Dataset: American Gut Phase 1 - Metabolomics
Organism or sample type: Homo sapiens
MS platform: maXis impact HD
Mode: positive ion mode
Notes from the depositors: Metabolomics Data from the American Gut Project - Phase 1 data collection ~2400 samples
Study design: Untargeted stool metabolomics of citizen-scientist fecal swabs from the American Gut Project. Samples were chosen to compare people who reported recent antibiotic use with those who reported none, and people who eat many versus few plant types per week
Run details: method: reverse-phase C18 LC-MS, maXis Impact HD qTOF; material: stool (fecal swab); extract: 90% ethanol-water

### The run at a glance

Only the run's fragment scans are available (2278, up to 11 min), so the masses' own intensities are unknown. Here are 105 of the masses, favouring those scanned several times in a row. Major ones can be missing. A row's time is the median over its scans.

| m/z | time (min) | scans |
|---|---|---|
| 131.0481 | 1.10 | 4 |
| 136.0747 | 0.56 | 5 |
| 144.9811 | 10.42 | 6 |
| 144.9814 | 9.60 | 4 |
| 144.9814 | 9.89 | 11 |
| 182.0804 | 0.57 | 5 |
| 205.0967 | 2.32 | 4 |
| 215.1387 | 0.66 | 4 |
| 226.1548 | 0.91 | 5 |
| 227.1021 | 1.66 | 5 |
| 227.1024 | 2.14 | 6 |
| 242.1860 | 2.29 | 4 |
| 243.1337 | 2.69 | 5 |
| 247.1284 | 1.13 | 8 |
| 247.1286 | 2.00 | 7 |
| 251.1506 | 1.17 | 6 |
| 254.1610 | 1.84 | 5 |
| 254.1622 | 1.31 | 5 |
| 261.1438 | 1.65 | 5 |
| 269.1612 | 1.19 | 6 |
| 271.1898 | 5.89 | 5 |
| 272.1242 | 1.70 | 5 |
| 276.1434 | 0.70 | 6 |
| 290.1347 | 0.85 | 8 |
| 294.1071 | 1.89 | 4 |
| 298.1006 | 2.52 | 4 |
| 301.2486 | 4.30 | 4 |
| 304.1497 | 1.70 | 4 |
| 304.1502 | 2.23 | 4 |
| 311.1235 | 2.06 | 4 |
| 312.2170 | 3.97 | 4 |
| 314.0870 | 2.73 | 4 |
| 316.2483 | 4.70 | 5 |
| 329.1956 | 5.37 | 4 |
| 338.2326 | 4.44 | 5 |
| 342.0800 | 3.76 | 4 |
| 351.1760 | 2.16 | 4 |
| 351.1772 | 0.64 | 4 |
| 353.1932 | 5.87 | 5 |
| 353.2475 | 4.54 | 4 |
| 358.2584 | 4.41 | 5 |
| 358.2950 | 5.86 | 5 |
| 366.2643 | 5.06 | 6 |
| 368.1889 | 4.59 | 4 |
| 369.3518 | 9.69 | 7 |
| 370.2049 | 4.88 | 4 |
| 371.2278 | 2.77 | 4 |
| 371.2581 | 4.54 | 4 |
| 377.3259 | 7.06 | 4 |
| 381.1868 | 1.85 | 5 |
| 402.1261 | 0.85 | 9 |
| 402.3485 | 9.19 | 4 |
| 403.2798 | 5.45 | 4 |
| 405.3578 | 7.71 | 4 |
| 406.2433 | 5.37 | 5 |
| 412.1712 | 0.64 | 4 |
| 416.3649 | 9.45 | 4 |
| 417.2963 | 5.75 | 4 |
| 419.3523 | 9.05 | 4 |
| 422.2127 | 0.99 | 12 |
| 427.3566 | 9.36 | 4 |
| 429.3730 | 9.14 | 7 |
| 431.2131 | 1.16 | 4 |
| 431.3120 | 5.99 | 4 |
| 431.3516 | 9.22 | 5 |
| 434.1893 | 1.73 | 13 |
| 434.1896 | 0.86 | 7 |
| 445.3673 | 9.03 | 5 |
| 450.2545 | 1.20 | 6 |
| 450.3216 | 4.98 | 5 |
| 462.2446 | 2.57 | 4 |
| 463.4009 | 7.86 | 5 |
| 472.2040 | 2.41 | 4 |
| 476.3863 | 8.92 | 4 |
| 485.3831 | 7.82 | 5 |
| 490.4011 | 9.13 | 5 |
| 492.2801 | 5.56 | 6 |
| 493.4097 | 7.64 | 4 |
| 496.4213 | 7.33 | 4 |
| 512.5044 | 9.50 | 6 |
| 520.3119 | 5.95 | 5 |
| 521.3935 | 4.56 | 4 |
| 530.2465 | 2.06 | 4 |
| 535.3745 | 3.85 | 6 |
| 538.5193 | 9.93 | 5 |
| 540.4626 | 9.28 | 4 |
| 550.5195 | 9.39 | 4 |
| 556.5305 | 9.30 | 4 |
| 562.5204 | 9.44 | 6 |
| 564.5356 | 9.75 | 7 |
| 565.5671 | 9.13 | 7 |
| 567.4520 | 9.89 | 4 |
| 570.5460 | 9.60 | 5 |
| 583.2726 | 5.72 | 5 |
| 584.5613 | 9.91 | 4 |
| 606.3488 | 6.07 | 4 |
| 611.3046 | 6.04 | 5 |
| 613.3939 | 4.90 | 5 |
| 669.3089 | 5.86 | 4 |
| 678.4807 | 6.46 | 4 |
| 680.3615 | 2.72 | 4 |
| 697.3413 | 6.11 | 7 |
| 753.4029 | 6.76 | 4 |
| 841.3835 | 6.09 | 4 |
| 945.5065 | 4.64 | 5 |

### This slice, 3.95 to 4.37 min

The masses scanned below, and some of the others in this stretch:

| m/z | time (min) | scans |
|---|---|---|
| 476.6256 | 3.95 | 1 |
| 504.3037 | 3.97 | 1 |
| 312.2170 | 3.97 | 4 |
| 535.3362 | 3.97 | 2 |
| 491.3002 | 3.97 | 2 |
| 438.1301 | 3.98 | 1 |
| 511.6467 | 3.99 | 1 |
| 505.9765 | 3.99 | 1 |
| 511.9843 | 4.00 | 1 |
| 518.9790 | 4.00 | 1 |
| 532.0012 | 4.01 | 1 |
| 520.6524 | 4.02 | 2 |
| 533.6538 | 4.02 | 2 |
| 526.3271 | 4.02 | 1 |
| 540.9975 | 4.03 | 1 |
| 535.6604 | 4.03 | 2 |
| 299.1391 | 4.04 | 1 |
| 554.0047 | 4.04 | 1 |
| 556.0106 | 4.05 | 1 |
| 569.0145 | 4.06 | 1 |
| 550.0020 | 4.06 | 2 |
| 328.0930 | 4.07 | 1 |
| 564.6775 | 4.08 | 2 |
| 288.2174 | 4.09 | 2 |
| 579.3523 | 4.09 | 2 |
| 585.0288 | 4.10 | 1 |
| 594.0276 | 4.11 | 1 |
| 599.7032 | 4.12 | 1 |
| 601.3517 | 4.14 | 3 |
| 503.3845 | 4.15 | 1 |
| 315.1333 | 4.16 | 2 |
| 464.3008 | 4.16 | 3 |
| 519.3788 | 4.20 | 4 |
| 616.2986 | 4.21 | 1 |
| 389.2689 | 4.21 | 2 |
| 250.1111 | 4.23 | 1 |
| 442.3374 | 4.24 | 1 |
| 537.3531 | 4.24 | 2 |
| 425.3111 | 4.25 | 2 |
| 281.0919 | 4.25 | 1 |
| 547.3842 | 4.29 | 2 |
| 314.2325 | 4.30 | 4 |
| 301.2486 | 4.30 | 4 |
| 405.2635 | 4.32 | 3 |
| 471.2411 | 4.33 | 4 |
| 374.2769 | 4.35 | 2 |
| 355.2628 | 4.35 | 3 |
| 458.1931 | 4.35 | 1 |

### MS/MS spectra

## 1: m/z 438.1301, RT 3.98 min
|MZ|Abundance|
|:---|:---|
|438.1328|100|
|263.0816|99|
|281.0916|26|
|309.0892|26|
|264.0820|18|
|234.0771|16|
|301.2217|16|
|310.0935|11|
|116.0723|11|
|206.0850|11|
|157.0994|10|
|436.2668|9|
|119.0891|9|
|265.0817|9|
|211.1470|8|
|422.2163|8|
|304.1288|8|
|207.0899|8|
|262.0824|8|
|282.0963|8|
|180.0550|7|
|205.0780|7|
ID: Tentative formulas, best first: C19H21FN3O8+, score 0.20.

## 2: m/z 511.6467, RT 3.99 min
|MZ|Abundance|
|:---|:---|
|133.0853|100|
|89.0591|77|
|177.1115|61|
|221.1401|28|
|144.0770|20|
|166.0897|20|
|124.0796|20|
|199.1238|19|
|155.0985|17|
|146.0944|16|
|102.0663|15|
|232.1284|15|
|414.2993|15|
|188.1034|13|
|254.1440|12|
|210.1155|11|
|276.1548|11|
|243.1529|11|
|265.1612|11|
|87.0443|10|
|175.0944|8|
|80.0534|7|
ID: By mass alone: 89.0591 C4H9O2+, 87.0443 C4H7O2+.

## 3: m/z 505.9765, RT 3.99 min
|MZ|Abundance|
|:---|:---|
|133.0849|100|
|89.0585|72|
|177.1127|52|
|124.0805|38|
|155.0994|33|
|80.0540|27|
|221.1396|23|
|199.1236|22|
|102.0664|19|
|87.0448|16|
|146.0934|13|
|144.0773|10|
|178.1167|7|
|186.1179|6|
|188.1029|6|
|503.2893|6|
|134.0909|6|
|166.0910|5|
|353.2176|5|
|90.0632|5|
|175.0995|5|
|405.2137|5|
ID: By mass alone: 89.0585 C4H9O2+.

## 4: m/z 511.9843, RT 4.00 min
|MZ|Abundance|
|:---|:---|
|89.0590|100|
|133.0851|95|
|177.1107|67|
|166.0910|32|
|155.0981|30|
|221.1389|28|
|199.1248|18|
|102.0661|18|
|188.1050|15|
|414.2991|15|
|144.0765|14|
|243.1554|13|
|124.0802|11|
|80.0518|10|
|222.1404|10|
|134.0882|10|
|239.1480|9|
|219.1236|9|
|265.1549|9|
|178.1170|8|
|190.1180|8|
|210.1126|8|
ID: By mass alone: 89.0590 C4H9O2+.

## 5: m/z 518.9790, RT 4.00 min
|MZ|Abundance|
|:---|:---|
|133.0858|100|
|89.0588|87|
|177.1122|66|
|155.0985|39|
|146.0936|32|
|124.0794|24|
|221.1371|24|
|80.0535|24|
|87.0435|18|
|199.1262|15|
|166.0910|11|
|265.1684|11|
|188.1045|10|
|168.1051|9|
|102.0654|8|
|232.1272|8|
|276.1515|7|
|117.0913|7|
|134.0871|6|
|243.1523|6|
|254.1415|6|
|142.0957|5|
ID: By mass alone: 133.0858 C6H13O3+, 117.0913 C6H13O2+, 102.0654 C3H8N3O+, 89.0588 C4H9O2+, 87.0435 C4H7O2+.

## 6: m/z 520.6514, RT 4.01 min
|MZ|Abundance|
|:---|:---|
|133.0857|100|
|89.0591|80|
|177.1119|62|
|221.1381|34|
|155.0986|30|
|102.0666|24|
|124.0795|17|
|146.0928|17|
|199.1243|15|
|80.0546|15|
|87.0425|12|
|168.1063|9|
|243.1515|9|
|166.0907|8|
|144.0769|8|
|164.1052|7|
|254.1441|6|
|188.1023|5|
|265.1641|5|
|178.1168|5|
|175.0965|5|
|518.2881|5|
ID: By mass alone: 133.0857 C6H13O3+, 89.0591 C4H9O2+.

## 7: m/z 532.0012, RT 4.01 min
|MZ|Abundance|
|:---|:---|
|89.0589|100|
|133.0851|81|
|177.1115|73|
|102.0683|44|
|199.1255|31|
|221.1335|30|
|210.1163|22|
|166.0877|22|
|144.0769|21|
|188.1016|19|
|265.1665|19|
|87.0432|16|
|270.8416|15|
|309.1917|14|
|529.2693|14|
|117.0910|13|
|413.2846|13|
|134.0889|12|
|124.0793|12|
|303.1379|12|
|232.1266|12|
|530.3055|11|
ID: By mass alone: 117.0910 C6H13O2+, 89.0589 C4H9O2+, 87.0432 C4H7O2+.

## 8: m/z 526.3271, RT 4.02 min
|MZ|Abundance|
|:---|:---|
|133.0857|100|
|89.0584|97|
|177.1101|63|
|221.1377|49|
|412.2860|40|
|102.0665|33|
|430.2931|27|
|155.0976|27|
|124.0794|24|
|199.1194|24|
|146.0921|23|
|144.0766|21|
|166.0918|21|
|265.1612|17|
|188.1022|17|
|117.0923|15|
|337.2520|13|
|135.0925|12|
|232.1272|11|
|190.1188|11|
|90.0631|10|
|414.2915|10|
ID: By mass alone: 133.0857 C6H13O3+, 89.0584 C4H9O2+.

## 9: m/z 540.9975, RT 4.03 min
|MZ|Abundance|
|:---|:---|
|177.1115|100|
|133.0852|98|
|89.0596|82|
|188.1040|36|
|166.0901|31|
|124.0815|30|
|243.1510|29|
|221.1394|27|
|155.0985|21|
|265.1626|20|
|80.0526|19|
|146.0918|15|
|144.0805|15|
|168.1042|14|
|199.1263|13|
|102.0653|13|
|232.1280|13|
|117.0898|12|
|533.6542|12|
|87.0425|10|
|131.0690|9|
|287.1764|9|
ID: By mass alone: 144.0805 C10H10N+, 102.0653 C3H8N3O+, 89.0596 C4H9O2+.

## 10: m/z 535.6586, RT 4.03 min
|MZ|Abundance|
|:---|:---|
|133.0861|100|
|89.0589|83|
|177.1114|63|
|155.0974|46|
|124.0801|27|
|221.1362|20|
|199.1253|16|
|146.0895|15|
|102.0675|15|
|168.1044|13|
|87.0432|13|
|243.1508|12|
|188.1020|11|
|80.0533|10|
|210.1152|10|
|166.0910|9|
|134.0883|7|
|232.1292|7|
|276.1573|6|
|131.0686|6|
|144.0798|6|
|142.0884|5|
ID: By mass alone: 144.0798 C10H10N+, 133.0861 C6H13O3+, 89.0589 C4H9O2+, 87.0432 C4H7O2+.

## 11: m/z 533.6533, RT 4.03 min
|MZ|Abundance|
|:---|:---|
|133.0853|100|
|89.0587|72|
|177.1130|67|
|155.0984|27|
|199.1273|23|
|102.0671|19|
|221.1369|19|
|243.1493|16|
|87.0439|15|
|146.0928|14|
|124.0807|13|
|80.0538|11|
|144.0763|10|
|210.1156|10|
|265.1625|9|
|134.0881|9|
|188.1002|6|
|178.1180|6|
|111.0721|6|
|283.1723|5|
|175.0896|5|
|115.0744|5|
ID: By mass alone: 89.0587 C4H9O2+, 87.0439 C4H7O2+.

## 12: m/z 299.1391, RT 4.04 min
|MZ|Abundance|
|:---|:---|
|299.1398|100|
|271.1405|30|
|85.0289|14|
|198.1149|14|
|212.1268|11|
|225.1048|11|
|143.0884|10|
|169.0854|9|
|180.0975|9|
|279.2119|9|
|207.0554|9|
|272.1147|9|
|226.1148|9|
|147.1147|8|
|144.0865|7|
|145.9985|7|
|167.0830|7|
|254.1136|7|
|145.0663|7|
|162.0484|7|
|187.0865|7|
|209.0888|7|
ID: No confident match or formula.

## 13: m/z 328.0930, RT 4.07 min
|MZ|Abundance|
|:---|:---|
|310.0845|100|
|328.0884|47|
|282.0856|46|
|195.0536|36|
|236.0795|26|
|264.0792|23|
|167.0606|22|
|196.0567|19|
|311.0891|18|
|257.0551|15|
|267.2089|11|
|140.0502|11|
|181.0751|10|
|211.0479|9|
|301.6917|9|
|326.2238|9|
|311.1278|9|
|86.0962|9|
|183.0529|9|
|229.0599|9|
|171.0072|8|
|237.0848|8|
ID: Precursor loses CH2O2 to 282.0856. Assigned ions: 282.0856 C15H12N3O3+, 236.0795 C14H10N3O+, 195.0536 C12H7N2O+. Ion C16H14N3O5+, likely [M+H]+ of C16H13N3O5; structure open.

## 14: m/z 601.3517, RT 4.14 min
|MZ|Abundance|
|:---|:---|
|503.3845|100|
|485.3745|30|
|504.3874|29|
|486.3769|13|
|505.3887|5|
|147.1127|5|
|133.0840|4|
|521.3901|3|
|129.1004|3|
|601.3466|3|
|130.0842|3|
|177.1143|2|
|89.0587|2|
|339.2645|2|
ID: Ion C30H53N2O8S+, likely [M+H]+ of C30H52N2O8S; structure open. Likely class: Steroids and steroid derivatives.

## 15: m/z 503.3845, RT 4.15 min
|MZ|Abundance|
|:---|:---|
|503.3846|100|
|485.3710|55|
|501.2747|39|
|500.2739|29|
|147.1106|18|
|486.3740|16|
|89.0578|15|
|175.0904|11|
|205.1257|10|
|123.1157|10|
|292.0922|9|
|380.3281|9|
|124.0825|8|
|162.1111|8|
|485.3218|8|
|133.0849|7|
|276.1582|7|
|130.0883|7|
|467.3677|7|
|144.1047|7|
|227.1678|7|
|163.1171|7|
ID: Precursor loses H2O to 485.3710. Fragment formulas: 485.3710 C30H49N2O3+, 380.3281 C27H42N+, 162.1111 C7H16NO3+, 123.1157 C9H15+. Ion formula probably C30H51N2O4+.

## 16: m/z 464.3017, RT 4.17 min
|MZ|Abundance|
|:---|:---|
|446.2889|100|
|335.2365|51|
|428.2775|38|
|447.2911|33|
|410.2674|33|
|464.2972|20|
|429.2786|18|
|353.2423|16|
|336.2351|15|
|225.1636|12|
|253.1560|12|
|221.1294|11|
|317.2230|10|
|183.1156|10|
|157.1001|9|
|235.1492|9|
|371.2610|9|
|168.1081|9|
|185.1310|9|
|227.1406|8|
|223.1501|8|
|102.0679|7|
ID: Ion C26H42NO6+, likely [M+H]+ of C26H41NO6; structure open. Likely class: Steroids and steroid derivatives.
Structure candidates for C26H41NO6 [M+H]+, most likely first: 7-oxo-glycodeoxycholate, CC(CCC(=O)NCC(=O)O)C1CCC2C3C(=O)CC4CC(O)CCC4(C)C3CC(O)C12C (0.44) | none of these (0.56)

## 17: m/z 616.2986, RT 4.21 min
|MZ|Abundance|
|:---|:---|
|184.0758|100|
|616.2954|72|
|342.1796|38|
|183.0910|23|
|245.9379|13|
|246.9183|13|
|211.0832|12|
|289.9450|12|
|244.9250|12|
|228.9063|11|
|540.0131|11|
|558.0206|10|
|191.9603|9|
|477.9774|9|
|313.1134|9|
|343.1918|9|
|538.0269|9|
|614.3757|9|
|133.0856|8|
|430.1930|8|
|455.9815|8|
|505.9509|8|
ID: By mass alone: 133.0856 C6H13O3+.

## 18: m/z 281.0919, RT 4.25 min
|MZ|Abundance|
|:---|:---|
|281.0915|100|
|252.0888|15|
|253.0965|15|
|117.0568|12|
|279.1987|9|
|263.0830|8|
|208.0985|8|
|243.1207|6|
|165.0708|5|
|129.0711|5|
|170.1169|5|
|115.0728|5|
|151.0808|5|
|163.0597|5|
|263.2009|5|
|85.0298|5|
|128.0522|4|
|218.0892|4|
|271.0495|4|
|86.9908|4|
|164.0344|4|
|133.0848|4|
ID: Precursor loses CO to 253.0965. Ion formula probably C16H13N2O3+.

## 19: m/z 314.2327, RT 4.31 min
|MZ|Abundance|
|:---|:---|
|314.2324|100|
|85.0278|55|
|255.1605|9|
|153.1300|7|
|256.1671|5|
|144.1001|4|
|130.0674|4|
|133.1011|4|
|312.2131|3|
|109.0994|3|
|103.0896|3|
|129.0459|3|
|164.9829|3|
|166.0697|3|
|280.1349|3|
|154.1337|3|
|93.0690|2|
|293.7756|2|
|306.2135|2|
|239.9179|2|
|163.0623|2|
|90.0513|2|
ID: Composition C17H32NO4+; not identified further. Likely class: Fatty Acyls.

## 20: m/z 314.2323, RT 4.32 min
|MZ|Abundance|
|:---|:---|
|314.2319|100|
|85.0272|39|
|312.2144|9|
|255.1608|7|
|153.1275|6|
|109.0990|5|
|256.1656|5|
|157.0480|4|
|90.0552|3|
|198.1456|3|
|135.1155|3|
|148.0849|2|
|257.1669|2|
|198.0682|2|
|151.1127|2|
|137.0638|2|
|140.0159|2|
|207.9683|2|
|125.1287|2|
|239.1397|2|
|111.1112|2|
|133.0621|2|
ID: Composition C17H32NO4+; not identified further. Likely class: Fatty Acyls.

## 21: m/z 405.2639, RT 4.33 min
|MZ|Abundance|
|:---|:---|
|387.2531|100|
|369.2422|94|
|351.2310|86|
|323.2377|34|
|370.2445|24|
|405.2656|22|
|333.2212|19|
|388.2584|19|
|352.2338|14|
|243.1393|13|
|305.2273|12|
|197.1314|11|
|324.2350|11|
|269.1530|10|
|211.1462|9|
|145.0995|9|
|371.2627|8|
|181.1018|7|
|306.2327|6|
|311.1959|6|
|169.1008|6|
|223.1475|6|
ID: C24H36O5, [M+H]+: 3a-7,12-diketo-cholanic-acid or an isomer (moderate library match). CC(CCC(=O)O)C1CCC2C3C(=O)CC4CC(O)CCC4(C)C3CC(=O)C12C. (Lipids and lipid-like molecules > Steroids and steroid derivatives)

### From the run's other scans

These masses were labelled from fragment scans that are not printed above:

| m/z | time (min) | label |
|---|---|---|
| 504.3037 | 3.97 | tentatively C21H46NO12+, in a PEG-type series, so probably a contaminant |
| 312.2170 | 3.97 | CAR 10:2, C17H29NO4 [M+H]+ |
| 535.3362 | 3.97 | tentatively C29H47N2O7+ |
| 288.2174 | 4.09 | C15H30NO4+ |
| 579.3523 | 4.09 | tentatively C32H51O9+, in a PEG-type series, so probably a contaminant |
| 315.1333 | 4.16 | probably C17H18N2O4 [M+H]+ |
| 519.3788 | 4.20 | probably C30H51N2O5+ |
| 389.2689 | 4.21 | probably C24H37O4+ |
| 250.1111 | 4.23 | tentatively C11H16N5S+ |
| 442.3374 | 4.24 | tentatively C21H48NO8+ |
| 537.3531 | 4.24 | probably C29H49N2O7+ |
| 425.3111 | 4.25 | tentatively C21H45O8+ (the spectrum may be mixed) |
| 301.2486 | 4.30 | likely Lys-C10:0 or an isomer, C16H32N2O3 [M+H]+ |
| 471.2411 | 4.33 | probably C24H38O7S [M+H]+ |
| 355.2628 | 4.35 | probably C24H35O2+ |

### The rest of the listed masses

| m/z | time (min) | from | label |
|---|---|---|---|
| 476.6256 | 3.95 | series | likely an ethoxylated polymer, one of a series 44.026 Da apart in neutral mass |
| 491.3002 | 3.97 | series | likely an ethoxylated polymer, one of a series 44.026 Da apart in neutral mass |
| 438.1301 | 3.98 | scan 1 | unlabelled |
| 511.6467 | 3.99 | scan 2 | unlabelled |
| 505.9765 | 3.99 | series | likely an ethoxylated polymer, one of a series 44.026 Da apart in neutral mass |
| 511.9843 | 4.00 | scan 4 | unlabelled |
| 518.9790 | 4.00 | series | likely an ethoxylated polymer, one of a series 44.026 Da apart in neutral mass |
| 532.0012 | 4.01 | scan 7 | unlabelled |
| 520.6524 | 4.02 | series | likely an ethoxylated polymer, one of a series 44.026 Da apart in neutral mass |
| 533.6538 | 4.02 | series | likely an ethoxylated polymer, one of a series 44.026 Da apart in neutral mass |
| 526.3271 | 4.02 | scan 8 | unlabelled |
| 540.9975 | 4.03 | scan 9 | unlabelled |
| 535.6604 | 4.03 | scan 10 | unlabelled |
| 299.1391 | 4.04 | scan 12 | unlabelled |
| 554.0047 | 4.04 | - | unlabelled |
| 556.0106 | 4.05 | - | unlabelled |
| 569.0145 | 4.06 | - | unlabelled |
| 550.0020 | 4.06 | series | likely an ethoxylated polymer, one of a series 44.026 Da apart in neutral mass |
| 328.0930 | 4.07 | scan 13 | probably C16H13N3O5 [M+H]+ |
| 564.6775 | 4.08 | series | likely an ethoxylated polymer, one of a series 44.026 Da apart in neutral mass |
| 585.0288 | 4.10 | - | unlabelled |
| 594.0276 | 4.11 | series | likely an ethoxylated polymer, one of a series 44.026 Da apart in neutral mass |
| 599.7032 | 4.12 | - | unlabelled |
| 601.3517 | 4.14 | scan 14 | probably C30H52N2O8S [M+H]+ |
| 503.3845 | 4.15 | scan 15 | tentatively C30H51N2O4+ |
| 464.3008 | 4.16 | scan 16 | probably C26H41NO6 [M+H]+ |
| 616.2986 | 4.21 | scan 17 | unlabelled |
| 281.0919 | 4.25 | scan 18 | tentatively C16H13N2O3+ |
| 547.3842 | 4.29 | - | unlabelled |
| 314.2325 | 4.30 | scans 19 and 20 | C17H32NO4+ |
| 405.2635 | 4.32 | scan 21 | tentatively 3a-7,12-diketo-cholanic-acid or an isomer, C24H36O5 [M+H]+ |
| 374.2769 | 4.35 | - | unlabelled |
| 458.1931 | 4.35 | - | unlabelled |